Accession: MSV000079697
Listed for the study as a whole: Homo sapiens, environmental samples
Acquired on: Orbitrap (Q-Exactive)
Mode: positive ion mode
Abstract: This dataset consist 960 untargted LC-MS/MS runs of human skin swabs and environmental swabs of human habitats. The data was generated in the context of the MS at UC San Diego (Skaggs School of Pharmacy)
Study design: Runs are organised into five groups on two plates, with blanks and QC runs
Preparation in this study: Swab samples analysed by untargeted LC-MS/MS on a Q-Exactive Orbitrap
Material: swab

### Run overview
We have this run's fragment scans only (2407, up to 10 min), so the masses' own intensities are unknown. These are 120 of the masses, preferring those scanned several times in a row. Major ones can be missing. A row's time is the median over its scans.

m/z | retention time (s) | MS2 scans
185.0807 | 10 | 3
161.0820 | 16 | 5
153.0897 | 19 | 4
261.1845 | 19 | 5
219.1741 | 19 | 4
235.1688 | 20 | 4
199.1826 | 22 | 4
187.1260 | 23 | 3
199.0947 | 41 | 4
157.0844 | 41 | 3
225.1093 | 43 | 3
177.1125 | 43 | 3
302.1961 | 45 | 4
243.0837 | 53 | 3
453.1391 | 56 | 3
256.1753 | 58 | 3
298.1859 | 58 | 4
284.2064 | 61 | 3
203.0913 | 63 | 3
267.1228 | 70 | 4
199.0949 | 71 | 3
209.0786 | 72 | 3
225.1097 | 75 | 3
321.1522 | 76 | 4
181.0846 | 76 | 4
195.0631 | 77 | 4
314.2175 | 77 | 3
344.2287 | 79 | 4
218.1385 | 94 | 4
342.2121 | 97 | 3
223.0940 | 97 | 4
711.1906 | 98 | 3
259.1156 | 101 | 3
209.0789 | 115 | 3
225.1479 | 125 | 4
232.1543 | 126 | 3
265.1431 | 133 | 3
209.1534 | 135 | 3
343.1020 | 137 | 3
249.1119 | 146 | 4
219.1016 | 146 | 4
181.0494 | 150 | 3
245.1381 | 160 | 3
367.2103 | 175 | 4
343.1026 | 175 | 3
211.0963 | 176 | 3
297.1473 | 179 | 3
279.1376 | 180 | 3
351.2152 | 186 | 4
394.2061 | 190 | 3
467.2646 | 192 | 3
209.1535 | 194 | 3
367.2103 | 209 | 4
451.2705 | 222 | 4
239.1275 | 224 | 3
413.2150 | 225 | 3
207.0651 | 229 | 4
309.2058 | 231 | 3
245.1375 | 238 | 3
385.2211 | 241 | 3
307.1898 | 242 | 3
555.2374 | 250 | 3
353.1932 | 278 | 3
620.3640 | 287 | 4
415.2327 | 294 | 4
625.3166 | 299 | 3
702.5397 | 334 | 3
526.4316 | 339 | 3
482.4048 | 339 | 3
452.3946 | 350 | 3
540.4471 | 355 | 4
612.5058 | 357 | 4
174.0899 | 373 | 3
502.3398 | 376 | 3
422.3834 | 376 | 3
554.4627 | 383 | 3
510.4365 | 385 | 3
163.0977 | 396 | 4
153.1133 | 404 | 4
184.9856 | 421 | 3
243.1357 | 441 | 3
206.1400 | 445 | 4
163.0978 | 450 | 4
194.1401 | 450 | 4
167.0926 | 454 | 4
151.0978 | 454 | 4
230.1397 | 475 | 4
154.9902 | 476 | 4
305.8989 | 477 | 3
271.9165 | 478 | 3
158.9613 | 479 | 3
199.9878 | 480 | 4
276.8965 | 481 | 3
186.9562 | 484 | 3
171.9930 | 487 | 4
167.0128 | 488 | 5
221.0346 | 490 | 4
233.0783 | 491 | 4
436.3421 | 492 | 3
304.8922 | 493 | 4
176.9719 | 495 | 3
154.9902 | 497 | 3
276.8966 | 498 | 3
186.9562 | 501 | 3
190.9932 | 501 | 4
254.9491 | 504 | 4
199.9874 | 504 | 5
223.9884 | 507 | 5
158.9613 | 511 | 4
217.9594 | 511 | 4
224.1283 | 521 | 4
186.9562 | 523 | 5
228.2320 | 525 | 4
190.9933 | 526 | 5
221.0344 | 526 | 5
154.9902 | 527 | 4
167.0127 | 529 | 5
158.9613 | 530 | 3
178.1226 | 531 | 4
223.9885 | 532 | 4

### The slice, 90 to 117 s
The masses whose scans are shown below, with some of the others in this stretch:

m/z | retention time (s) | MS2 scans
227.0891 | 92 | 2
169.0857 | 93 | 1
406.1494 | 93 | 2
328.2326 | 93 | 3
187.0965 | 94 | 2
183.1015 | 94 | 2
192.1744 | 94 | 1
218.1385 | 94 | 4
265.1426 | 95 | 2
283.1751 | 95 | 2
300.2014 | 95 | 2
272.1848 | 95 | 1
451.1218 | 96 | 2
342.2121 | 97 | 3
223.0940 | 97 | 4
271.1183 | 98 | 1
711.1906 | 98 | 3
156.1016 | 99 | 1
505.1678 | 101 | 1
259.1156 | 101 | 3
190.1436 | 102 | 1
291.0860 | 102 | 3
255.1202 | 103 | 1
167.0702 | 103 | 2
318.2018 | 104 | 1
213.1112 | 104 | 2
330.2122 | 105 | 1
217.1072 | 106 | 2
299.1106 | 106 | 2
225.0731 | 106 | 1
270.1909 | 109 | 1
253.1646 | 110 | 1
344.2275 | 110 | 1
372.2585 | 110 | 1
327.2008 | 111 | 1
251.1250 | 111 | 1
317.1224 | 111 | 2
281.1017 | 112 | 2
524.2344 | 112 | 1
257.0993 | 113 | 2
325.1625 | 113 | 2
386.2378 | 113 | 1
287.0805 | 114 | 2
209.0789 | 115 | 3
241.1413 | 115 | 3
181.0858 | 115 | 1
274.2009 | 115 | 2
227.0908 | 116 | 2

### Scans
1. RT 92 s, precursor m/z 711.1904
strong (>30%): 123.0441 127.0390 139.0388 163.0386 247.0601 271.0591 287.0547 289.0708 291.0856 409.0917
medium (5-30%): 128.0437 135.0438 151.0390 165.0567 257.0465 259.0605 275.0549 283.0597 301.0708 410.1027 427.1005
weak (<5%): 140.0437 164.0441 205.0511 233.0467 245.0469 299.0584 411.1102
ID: Likely formula C35H34O16 ([M+H]+, ion C35H35O16+). Estimated probability 0.98. Class: Flavonoids.
Candidates for C35H34O16 [M+H]+, with the chance of each:
Oc1cc(O)c2c(c1)OC(c1ccc(O)c(O)c1)C(OC1OCC(O)C(O)C1O)C2c1c(O)cc(O)c2c1OC(c1ccc(O)c(O)c1)C(O)C2 (in silico) 0.16
Oc1cc(O)c2c(c1)OC(c1ccc(O)c(O)c1)C(O)C2c1c(OC2OCC(O)C(O)C2O)cc(O)c2c1OC(c1ccc(O)c(O)c1)C(O)C2 0.06
not listed 0.78
Fragment ions:
123.0441 C7H7O2+
127.0390 C6H7O3+
135.0438 C8H7O2+
139.0388 C7H7O3+
151.0390 C8H7O3+
163.0386 C9H7O3+
247.0601 C13H11O5+
259.0605 C14H11O5+
271.0591 C15H11O5+
275.0549 C14H11O6+
283.0597 C16H11O5+
287.0547 C15H11O6+
289.0708 C15H13O6+
291.0856 C15H15O6+
301.0708 C16H13O6+
409.0917 C22H17O8+

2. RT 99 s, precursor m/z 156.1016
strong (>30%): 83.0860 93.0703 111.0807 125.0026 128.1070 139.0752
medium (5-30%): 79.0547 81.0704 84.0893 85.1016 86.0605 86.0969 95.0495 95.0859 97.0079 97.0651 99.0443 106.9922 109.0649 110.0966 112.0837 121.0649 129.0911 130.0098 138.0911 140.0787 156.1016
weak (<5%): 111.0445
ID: Composition C8H14NO2+; not identified further. Estimated probability 1.00.
Fragment ions:
79.0547 C6H7+ loss of C2H7NO2
81.0704 C6H9+ loss of C2H5NO2
83.0860 C6H11+ loss of C2H3NO2
85.1016 C6H13+ loss of C2HNO2
86.0605 C4H8NO+ loss of C4H6O
86.0969 C5H12N+ loss of C3H2O2
93.0703 C7H9+ loss of CH5NO2
95.0495 C6H7O+ loss of C2H7NO
95.0859 C7H11+ loss of CH3NO2
97.0651 C6H9O+ loss of C2H5NO
99.0443 C5H7O2+ loss of C3H7N
109.0649 C7H9O+ loss of CH5NO
110.0966 C7H12N+ loss of CH2O2
111.0445 C6H7O2+ loss of C2H7N
111.0807 C7H11O+ loss of CH3NO
121.0649 C8H9O+ loss of H2O + NH3
128.1070 C7H14NO+ loss of CO
129.0911 C7H13O2+ loss of HCN
138.0911 C8H12NO+ loss of H2O
139.0752 C8H11O2+ loss of NH3
156.1016 C8H14NO2+ (precursor)

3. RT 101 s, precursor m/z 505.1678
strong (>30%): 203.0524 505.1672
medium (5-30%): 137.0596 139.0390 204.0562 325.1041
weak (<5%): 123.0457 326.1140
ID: Tentative: Hovetrichoside A (C23H30O11, [M+Na]+), COc1cc(C(CO)C(OC2OC(CO)C(O)C(O)C2O)c2ccc(O)c(OC)c2)ccc1O, or a close isomer.
Fragment ions:
137.0596 C8H9O2+
203.0524 C6H12NaO6+
325.1041 C17H18NaO5+
505.1672 C23H30NaO11+ (precursor)

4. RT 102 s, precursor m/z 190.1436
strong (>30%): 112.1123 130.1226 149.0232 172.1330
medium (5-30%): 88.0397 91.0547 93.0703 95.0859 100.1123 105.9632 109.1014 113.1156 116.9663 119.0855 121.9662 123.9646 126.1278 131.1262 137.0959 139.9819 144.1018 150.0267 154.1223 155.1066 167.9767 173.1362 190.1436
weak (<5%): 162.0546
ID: Likely formula C9H19NO3 ([M+H]+, ion C9H20NO3+). Estimated probability 0.98.
Candidates for C9H19NO3 [M+H]+, with the chance of each:
CCCCCC(O)C(N)CC(=O)O (in silico) 0.13
not listed 0.87
Fragment ions:
88.0397 C3H6NO2+
91.0547 C7H7+
93.0703 C7H9+
95.0859 C7H11+
100.1123 C6H14N+ loss of C3H6O3
109.1014 C8H13+
112.1123 C7H14N+ loss of C2H6O3
119.0855 C9H11+
126.1278 C8H16N+ loss of CH2O2 + H2O
130.1226 C7H16NO+ loss of C2H4O2
137.0959 C9H13O+ loss of 2 H2O + NH3
144.1018 C7H14NO2+ loss of C2H6O
154.1223 C9H16NO+ loss of 2 H2O
155.1066 C9H15O2+ loss of H2O + NH3
172.1330 C9H18NO2+ loss of H2O
190.1436 C9H20NO3+ (precursor)

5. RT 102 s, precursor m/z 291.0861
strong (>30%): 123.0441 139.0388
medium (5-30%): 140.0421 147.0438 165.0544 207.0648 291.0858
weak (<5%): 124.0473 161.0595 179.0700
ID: [M+H]+, C15H14O6, c1c(O)cc2c(c1O)CC(O)C(c1ccc(O)c(O)c1)O2, epicatechin [level 2] Ambiguous: 3`,4,4`,5,7-Pentahydroxyflavan (Oc1cc(O)c2c(c1)OC(c1ccc(O)c(O)c1)CC2O) fits too. Belongs to Phenylpropanoids and polyketides / Flavonoids.
Fragment ions:
123.0441 C7H7O2+
139.0388 C7H7O3+
147.0438 C9H7O2+
161.0595 C10H9O2+
165.0544 C9H9O3+
179.0700 C10H11O3+
207.0648 C11H11O4+ loss of C4H4O2
291.0858 C15H15O6+ (precursor)

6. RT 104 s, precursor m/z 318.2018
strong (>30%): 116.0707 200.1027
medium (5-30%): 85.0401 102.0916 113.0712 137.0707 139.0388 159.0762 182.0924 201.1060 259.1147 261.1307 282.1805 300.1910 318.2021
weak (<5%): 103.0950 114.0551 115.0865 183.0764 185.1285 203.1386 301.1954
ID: Best ion formula, uncertain: C14H28N3O5+. Estimated probability 0.61.
Fragment ions:
85.0401 C3H5N2O+
102.0916 C5H12NO+
113.0712 C5H9N2O+
115.0865 C5H11N2O+
116.0707 C5H10NO2+
137.0707 C7H9N2O+
139.0388 C7H7O3+
159.0762 C6H11N2O3+
200.1027 C8H14N3O3+
282.1805 C14H24N3O3+ loss of 2 H2O
300.1910 C14H26N3O4+ loss of H2O
318.2021 C14H28N3O5+ (precursor)

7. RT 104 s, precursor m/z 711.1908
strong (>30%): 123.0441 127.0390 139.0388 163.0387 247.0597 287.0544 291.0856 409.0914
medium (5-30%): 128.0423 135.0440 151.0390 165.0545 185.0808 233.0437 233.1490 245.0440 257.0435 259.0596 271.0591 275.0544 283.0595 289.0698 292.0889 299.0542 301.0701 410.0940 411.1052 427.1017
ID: Likely formula C35H34O16 ([M+H]+, ion C35H35O16+). Estimated probability 0.98. Class: Flavonoids.
Candidates for C35H34O16 [M+H]+, with the chance of each:
Oc1cc(O)c2c(c1)OC(c1ccc(O)c(O)c1)C(OC1OCC(O)C(O)C1O)C2c1c(O)cc(O)c2c1OC(c1ccc(O)c(O)c1)C(O)C2 (in silico) 0.16
Oc1cc(O)c2c(c1)OC(c1ccc(O)c(O)c1)C(O)C2c1c(OC2OCC(O)C(O)C2O)cc(O)c2c1OC(c1ccc(O)c(O)c1)C(O)C2 0.06
not listed 0.78
Fragment ions:
123.0441 C7H7O2+
127.0390 C6H7O3+
135.0440 C8H7O2+
139.0388 C7H7O3+
151.0390 C8H7O3+
163.0387 C9H7O3+
165.0545 C9H9O3+
185.0808 C9H13O4+
233.0437 C12H9O5+
245.0440 C13H9O5+
247.0597 C13H11O5+
257.0435 C14H9O5+
259.0596 C14H11O5+
271.0591 C15H11O5+
275.0544 C14H11O6+
283.0595 C16H11O5+
287.0544 C15H11O6+
289.0698 C15H13O6+
291.0856 C15H15O6+
299.0542 C16H11O6+
301.0701 C16H13O6+
409.0914 C22H17O8+
427.1017 C22H19O9+

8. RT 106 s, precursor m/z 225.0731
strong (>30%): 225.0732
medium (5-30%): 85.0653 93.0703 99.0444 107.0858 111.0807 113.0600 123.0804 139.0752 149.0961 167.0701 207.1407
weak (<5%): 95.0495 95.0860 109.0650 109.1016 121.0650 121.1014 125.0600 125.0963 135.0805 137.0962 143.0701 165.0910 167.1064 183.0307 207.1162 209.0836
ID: Likely formula C9H14O5 ([M+Na]+, ion C9H14NaO5+). Estimated probability 0.74.
Fragment ions:
85.0653 C5H9O+
93.0703 C7H9+
95.0495 C6H7O+
95.0860 C7H11+
99.0444 C5H7O2+
107.0858 C8H11+
109.0650 C7H9O+
111.0807 C7H11O+
113.0600 C6H9O2+
121.0650 C8H9O+
125.0600 C7H9O2+
139.0752 C8H11O2+ loss of CH3NaO3
143.0701 C7H11O3+ loss of C2H3NaO2
167.0701 C9H11O3+
225.0732 C9H14NaO5+ (precursor)

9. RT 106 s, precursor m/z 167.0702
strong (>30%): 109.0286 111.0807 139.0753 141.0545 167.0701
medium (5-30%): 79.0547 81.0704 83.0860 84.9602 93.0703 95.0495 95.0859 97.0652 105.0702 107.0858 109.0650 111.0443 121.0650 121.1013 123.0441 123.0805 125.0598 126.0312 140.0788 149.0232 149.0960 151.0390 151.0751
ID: Comes out with scan 8, and together they fit one molecule, C9H14O5, as [M+Na]+ there and [M+H-2H2O]+ here. The ion is then C9H11O3+.
Fragment ions:
79.0547 C6H7+ loss of C3H4O3
81.0704 C6H9+ loss of C3H2O3
83.0860 C6H11+ loss of C3O3
93.0703 C7H9+ loss of C2H2O3
95.0495 C6H7O+ loss of C3H4O2
95.0859 C7H11+ loss of C2O3
97.0652 C6H9O+ loss of C3H2O2
105.0702 C8H9+ loss of CH2O3
109.0286 C6H5O2+ loss of C3H6O
109.0650 C7H9O+ loss of C2H2O2
111.0443 C6H7O2+ loss of C3H4O
111.0807 C7H11O+ loss of C2O2
121.0650 C8H9O+ loss of CH2O2
123.0441 C7H7O2+ loss of C2H4O
125.0598 C7H9O2+ loss of C2H2O
126.0312 C6H6O3+•
139.0753 C8H11O2+ loss of CO
141.0545 C7H9O3+ loss of C2H2
151.0390 C8H7O3+ loss of CH4
167.0701 C9H11O3+ (precursor)

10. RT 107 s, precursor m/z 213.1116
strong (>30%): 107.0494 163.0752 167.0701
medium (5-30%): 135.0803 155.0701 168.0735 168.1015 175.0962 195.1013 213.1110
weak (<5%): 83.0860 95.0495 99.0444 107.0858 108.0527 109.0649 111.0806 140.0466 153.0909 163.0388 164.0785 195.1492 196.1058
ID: Composition C11H17O4+; not identified further. Estimated probability 1.00.
Fragment ions:
95.0495 C6H7O+
107.0494 C7H7O+
135.0803 C9H11O+ loss of C2H6O3
155.0701 C8H11O3+ loss of C3H6O
163.0752 C10H11O2+
167.0701 C9H11O3+ loss of C2H6O
175.0962 C8H15O4+ loss of C3H2
195.1013 C11H15O3+ loss of H2O
213.1110 C11H17O4+ (precursor)

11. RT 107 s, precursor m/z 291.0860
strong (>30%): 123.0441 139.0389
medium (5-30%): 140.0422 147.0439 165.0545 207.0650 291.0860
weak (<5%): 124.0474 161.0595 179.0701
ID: Putatively epicatechin (C15H14O6, [M+H]+): Oc1cc(O)c2c(c1)OC(c1ccc(O)c(O)c1)C(O)C2 Ambiguous: 3`,4,4`,5,7-Pentahydroxyflavan (Oc1cc(O)c2c(c1)OC(c1ccc(O)c(O)c1)CC2O) fits too. Compound class: Phenylpropanoids and polyketides > Flavonoids.
Fragment ions:
123.0441 C7H7O2+
139.0389 C7H7O3+
147.0439 C9H7O2+
161.0595 C10H9O2+
165.0545 C9H9O3+
179.0701 C10H11O3+
207.0650 C11H11O4+ loss of C4H4O2
291.0860 C15H15O6+ (precursor)

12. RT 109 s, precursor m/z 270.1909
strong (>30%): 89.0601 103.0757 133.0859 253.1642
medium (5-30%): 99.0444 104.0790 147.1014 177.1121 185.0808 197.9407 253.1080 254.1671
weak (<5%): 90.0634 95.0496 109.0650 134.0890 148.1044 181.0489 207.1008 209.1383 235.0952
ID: Best structure, with high confidence: 2,5,8,11,14-Pentaoxahexadecan-16-ol, COCCOCCOCCOCCOCCO (C11H24O6, [M+NH4]+). Estimated probability 0.93.
Candidates for C11H24O6 [M+NH4]+, with the chance of each:
2,5,8,11,14-Pentaoxahexadecan-16-ol, COCCOCCOCCOCCOCCO 0.93
not listed 0.07
Fragment ions:
89.0601 C4H9O2+
99.0444 C5H7O2+
103.0757 C5H11O2+ (piece *CCOCCOC)
133.0859 C6H13O3+
147.1014 C7H15O3+ (piece *CCOCCOCCOC)
177.1121 C8H17O4+
209.1383 C9H21O5+ loss of C2H7NO
253.1642 C11H25O6+ loss of NH3

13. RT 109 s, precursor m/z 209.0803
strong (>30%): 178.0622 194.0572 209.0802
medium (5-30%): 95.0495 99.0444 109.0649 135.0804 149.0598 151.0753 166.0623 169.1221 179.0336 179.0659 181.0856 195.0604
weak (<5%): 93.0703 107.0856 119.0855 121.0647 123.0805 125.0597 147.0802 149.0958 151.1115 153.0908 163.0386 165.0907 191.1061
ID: Best ion formula, uncertain: C11H13O4+. Estimated probability 0.88.
Fragment ions:
93.0703 C7H9+
95.0495 C6H7O+
99.0444 C5H7O2+
109.0649 C7H9O+
135.0804 C9H11O+ loss of C2H2O3
147.0802 C10H11O+ loss of CH2O3
149.0598 C9H9O2+ loss of C2H4O2
151.0753 C9H11O2+ loss of C2H2O2
166.0623 C9H10O3+•
178.0622 C10H10O3+•
179.0336 C9H7O4+ loss of C2H6
181.0856 C10H13O3+ loss of CO
194.0572 C10H10O4+•
209.0802 C11H13O4+ (precursor)

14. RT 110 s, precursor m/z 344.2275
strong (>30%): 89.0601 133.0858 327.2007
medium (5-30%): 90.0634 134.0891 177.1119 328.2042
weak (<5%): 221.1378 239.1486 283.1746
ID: Best structure, with high confidence: heptaethylene glycol, OCCOCCOCCOCCOCCOCCOCCO (C14H30O8, [M+NH4]+). Estimated probability 0.96.
Candidates for C14H30O8 [M+NH4]+, with the chance of each:
heptaethylene glycol, OCCOCCOCCOCCOCCOCCOCCO 0.96
not listed 0.04
Fragment ions:
89.0601 C4H9O2+ (piece *CCOCCO)
133.0858 C6H13O3+ (piece *CCOCCOCCO)
177.1119 C8H17O4+ (piece *CCOCCOCCOCCO)
327.2007 C14H31O8+ loss of NH3

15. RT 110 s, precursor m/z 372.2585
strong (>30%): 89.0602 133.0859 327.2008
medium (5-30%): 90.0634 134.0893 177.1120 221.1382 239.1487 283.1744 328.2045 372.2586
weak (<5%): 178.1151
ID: Likely formula C16H34O8 ([M+NH4]+, ion C16H38NO8+). Estimated probability 0.94. Class: Organooxygen compounds.
Candidates for C16H34O8 [M+NH4]+, with the chance of each:
CCOCCOCCOCCOCCOCCOCCOCCO 0.20
not listed 0.80
Fragment ions:
89.0602 C4H9O2+
133.0859 C6H13O3+
177.1120 C8H17O4+
239.1487 C10H23O6+
283.1744 C12H27O7+ loss of C4H11NO
327.2008 C14H31O8+ loss of C2H7N
372.2586 C16H38NO8+ (precursor)

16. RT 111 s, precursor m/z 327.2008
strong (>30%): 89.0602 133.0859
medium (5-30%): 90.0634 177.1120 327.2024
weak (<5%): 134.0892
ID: Elutes with scan 14, and the two masses fit one molecule, C14H30O8, as [M+NH4]+ there and [M+H]+ here. So this ion is probably C14H31O8+.
Fragment ions:
89.0602 C4H9O2+
133.0859 C6H13O3+
177.1120 C8H17O4+
327.2024 C14H31O8+ (precursor)

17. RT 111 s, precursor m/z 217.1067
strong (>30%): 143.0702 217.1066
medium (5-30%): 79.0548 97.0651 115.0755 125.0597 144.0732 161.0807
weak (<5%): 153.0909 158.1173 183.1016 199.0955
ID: Best ion formula, uncertain: C10H17O5+. Estimated probability 0.82.
Fragment ions:
79.0548 C6H7+
97.0651 C6H9O+
115.0755 C6H11O2+
125.0597 C7H9O2+ loss of C3H8O3
143.0702 C7H11O3+ loss of C3H6O2
161.0807 C7H13O4+ loss of C3H4O
217.1066 C10H17O5+ (precursor)

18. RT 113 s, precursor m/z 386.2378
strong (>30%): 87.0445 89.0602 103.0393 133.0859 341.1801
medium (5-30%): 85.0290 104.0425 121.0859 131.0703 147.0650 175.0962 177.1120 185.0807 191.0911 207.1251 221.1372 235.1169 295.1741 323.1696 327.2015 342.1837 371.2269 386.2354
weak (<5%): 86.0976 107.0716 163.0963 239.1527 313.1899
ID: Likely formula C16H32O9 ([M+NH4]+, ion C16H36NO9+). Estimated probability 0.97.
Candidates for C16H32O9 [M+NH4]+, with the chance of each:
CCOC(=O)COCCOCCOCCOCCOCCOCCO 0.14
not listed 0.86
Fragment ions:
85.0290 C4H5O2+
87.0445 C4H7O2+
89.0602 C4H9O2+
103.0393 C4H7O3+
121.0859 C5H13O3+
131.0703 C6H11O3+
133.0859 C6H13O3+
147.0650 C6H11O4+
163.0963 C7H15O4+
175.0962 C8H15O4+
177.1120 C8H17O4+
185.0807 C9H13O4+
191.0911 C8H15O5+
207.1251 C12H17NO2+•
295.1741 C13H27O7+ loss of C3H9NO2
323.1696 C14H27O8+
327.2015 C14H31O8+ loss of C2H5NO
341.1801 C14H29O9+ loss of C2H7N
386.2354 C16H36NO9+ (precursor)

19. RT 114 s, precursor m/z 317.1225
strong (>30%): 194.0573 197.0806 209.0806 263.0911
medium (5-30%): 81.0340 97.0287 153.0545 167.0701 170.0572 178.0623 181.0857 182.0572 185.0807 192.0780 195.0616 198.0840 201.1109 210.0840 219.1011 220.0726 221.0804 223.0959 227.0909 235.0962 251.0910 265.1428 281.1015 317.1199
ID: Likely formula C14H20O8 ([M+H]+, ion C14H21O8+). Estimated probability 0.97.
Fragment ions:
81.0340 C5H5O+
97.0287 C5H5O2+
153.0545 C8H9O3+
167.0701 C9H11O3+
170.0572 C8H10O4+•
178.0623 C10H10O3+•
181.0857 C10H13O3+
182.0572 C9H10O4+•
185.0807 C9H13O4+
194.0573 C10H10O4+•
197.0806 C10H13O4+
209.0806 C11H13O4+
219.1011 C13H15O3+
221.0804 C12H13O4+
223.0959 C12H15O4+ loss of C2H6O4
227.0909 C11H15O5+ loss of C3H6O3
235.0962 C13H15O4+
251.0910 C13H15O5+
263.0911 C14H15O5+ loss of 3 H2O
281.1015 C14H17O6+ loss of 2 H2O
317.1199 C14H21O8+ (precursor)

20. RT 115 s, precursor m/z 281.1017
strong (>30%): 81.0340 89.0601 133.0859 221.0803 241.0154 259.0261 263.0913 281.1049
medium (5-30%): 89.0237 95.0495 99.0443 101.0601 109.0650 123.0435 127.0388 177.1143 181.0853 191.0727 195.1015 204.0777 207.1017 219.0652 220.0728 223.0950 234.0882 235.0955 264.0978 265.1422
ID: Comes out with scan 19, and the two masses fit one molecule, C14H20O8, as [M+H]+ there and [M+H-2H2O]+ here. That would make the ion C14H17O6+.
Fragment ions:
81.0340 C5H5O+
89.0237 C3H5O3+
89.0601 C4H9O2+
95.0495 C6H7O+
99.0443 C5H7O2+
101.0601 C5H9O2+
109.0650 C7H9O+
123.0435 C7H7O2+
127.0388 C6H7O3+
133.0859 C6H13O3+
181.0853 C10H13O3+
195.1015 C11H15O3+ loss of C3H2O3
204.0777 C12H12O3+•
207.1017 C12H15O3+ loss of C2H2O3
219.0652 C12H11O4+ loss of C2H6O2
220.0728 C12H12O4+•
221.0803 C12H13O4+ loss of C2H4O2
234.0882 C13H14O4+•
263.0913 C14H15O5+ loss of H2O
281.1049 C14H17O6+ (precursor)

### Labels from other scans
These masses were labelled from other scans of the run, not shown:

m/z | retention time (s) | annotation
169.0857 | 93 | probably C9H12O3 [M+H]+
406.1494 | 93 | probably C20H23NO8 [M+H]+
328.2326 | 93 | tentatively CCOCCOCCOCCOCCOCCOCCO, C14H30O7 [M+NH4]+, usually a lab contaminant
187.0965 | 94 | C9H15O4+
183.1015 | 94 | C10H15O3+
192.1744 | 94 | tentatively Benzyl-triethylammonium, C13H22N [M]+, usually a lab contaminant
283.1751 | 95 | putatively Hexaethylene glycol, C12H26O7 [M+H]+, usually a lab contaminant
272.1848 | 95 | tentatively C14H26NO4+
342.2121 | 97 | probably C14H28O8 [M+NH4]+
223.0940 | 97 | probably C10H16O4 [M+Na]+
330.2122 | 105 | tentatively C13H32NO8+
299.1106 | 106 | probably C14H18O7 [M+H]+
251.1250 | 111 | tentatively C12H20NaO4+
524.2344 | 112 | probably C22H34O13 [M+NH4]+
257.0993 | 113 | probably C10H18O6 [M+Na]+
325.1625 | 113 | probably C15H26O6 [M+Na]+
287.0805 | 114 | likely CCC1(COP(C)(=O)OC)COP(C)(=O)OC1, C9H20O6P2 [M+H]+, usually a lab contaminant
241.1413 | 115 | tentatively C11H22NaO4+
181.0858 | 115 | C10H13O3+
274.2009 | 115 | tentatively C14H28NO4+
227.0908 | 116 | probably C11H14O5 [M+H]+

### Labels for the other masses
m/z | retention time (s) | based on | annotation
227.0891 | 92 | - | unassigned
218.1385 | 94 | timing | probably [M+NH4]+ of the molecule that gives 223.0940 (C10H16O4)
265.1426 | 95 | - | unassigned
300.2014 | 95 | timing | probably [M+NH4]+ of the molecule that gives 283.1751 (putatively Hexaethylene glycol), usually a lab contaminant
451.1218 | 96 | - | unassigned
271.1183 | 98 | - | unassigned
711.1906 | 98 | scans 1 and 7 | probably C35H34O16 [M+H]+
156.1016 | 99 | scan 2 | C8H14NO2+
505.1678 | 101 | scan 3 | tentatively Hovetrichoside A or an isomer, C23H30O11 [M+Na]+
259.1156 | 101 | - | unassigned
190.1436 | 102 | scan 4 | probably C9H19NO3 [M+H]+
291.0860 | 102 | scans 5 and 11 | putatively epicatechin or an isomer, C15H14O6 [M+H]+
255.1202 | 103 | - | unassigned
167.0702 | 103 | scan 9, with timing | probably [M+H-2H2O]+ of the molecule that gives 225.0731 (C9H14O5)
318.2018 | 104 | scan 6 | tentatively C14H28N3O5+
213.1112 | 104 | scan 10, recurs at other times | C11H17O4+ (perhaps background, or a peak's tail)
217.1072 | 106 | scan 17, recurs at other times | tentatively C10H17O5+ (perhaps background, or a peak's tail)
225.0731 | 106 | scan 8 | probably C9H14O5 [M+Na]+
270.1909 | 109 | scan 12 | 2,5,8,11,14-Pentaoxahexadecan-16-ol, C11H24O6 [M+NH4]+, usually a lab contaminant
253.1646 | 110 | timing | probably [M+H]+ of the molecule that gives 270.1909 (2,5,8,11,14-Pentaoxahexadecan-16-ol), usually a lab contaminant
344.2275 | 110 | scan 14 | heptaethylene glycol, C14H30O8 [M+NH4]+, usually a lab contaminant
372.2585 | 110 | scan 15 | probably C16H34O8 [M+NH4]+, in a PEG-type series, so probably a contaminant
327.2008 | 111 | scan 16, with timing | probably [M+H]+ of the molecule that gives 344.2275 (heptaethylene glycol), usually a lab contaminant
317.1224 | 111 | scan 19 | probably C14H20O8 [M+H]+
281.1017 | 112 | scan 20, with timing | probably [M+H-2H2O]+ of the molecule that gives 317.1224 (C14H20O8)
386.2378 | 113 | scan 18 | probably C16H32O9 [M+NH4]+
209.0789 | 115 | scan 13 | tentatively C11H13O4+

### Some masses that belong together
- At 95 s, 2 masses probably come from one molecule, putatively Hexaethylene glycol (C12H26O7), usually a lab contaminant: 283.1751 [M+H]+ and 300.2014 [M+NH4]+.
- At 97 s, 2 masses probably come from one molecule, C10H16O4: 223.0940 [M+Na]+ and 218.1385 [M+NH4]+.
- At 106 s, 2 masses probably come from one molecule, C9H14O5: 225.0731 [M+Na]+ and 167.0702 [M+H-2H2O]+.
- At 109 s, 2 masses probably come from one molecule, 2,5,8,11,14-Pentaoxahexadecan-16-ol (C11H24O6), usually a lab contaminant: 270.1909 [M+NH4]+ and 253.1646 [M+H]+.
- At 110 s, 2 masses probably come from one molecule, heptaethylene glycol (C14H30O8), usually a lab contaminant: 344.2275 [M+NH4]+ and 327.2008 [M+H]+.
- At 111 s, 2 masses probably come from one molecule, C14H20O8: 317.1224 [M+H]+ and 281.1017 [M+H-2H2O]+.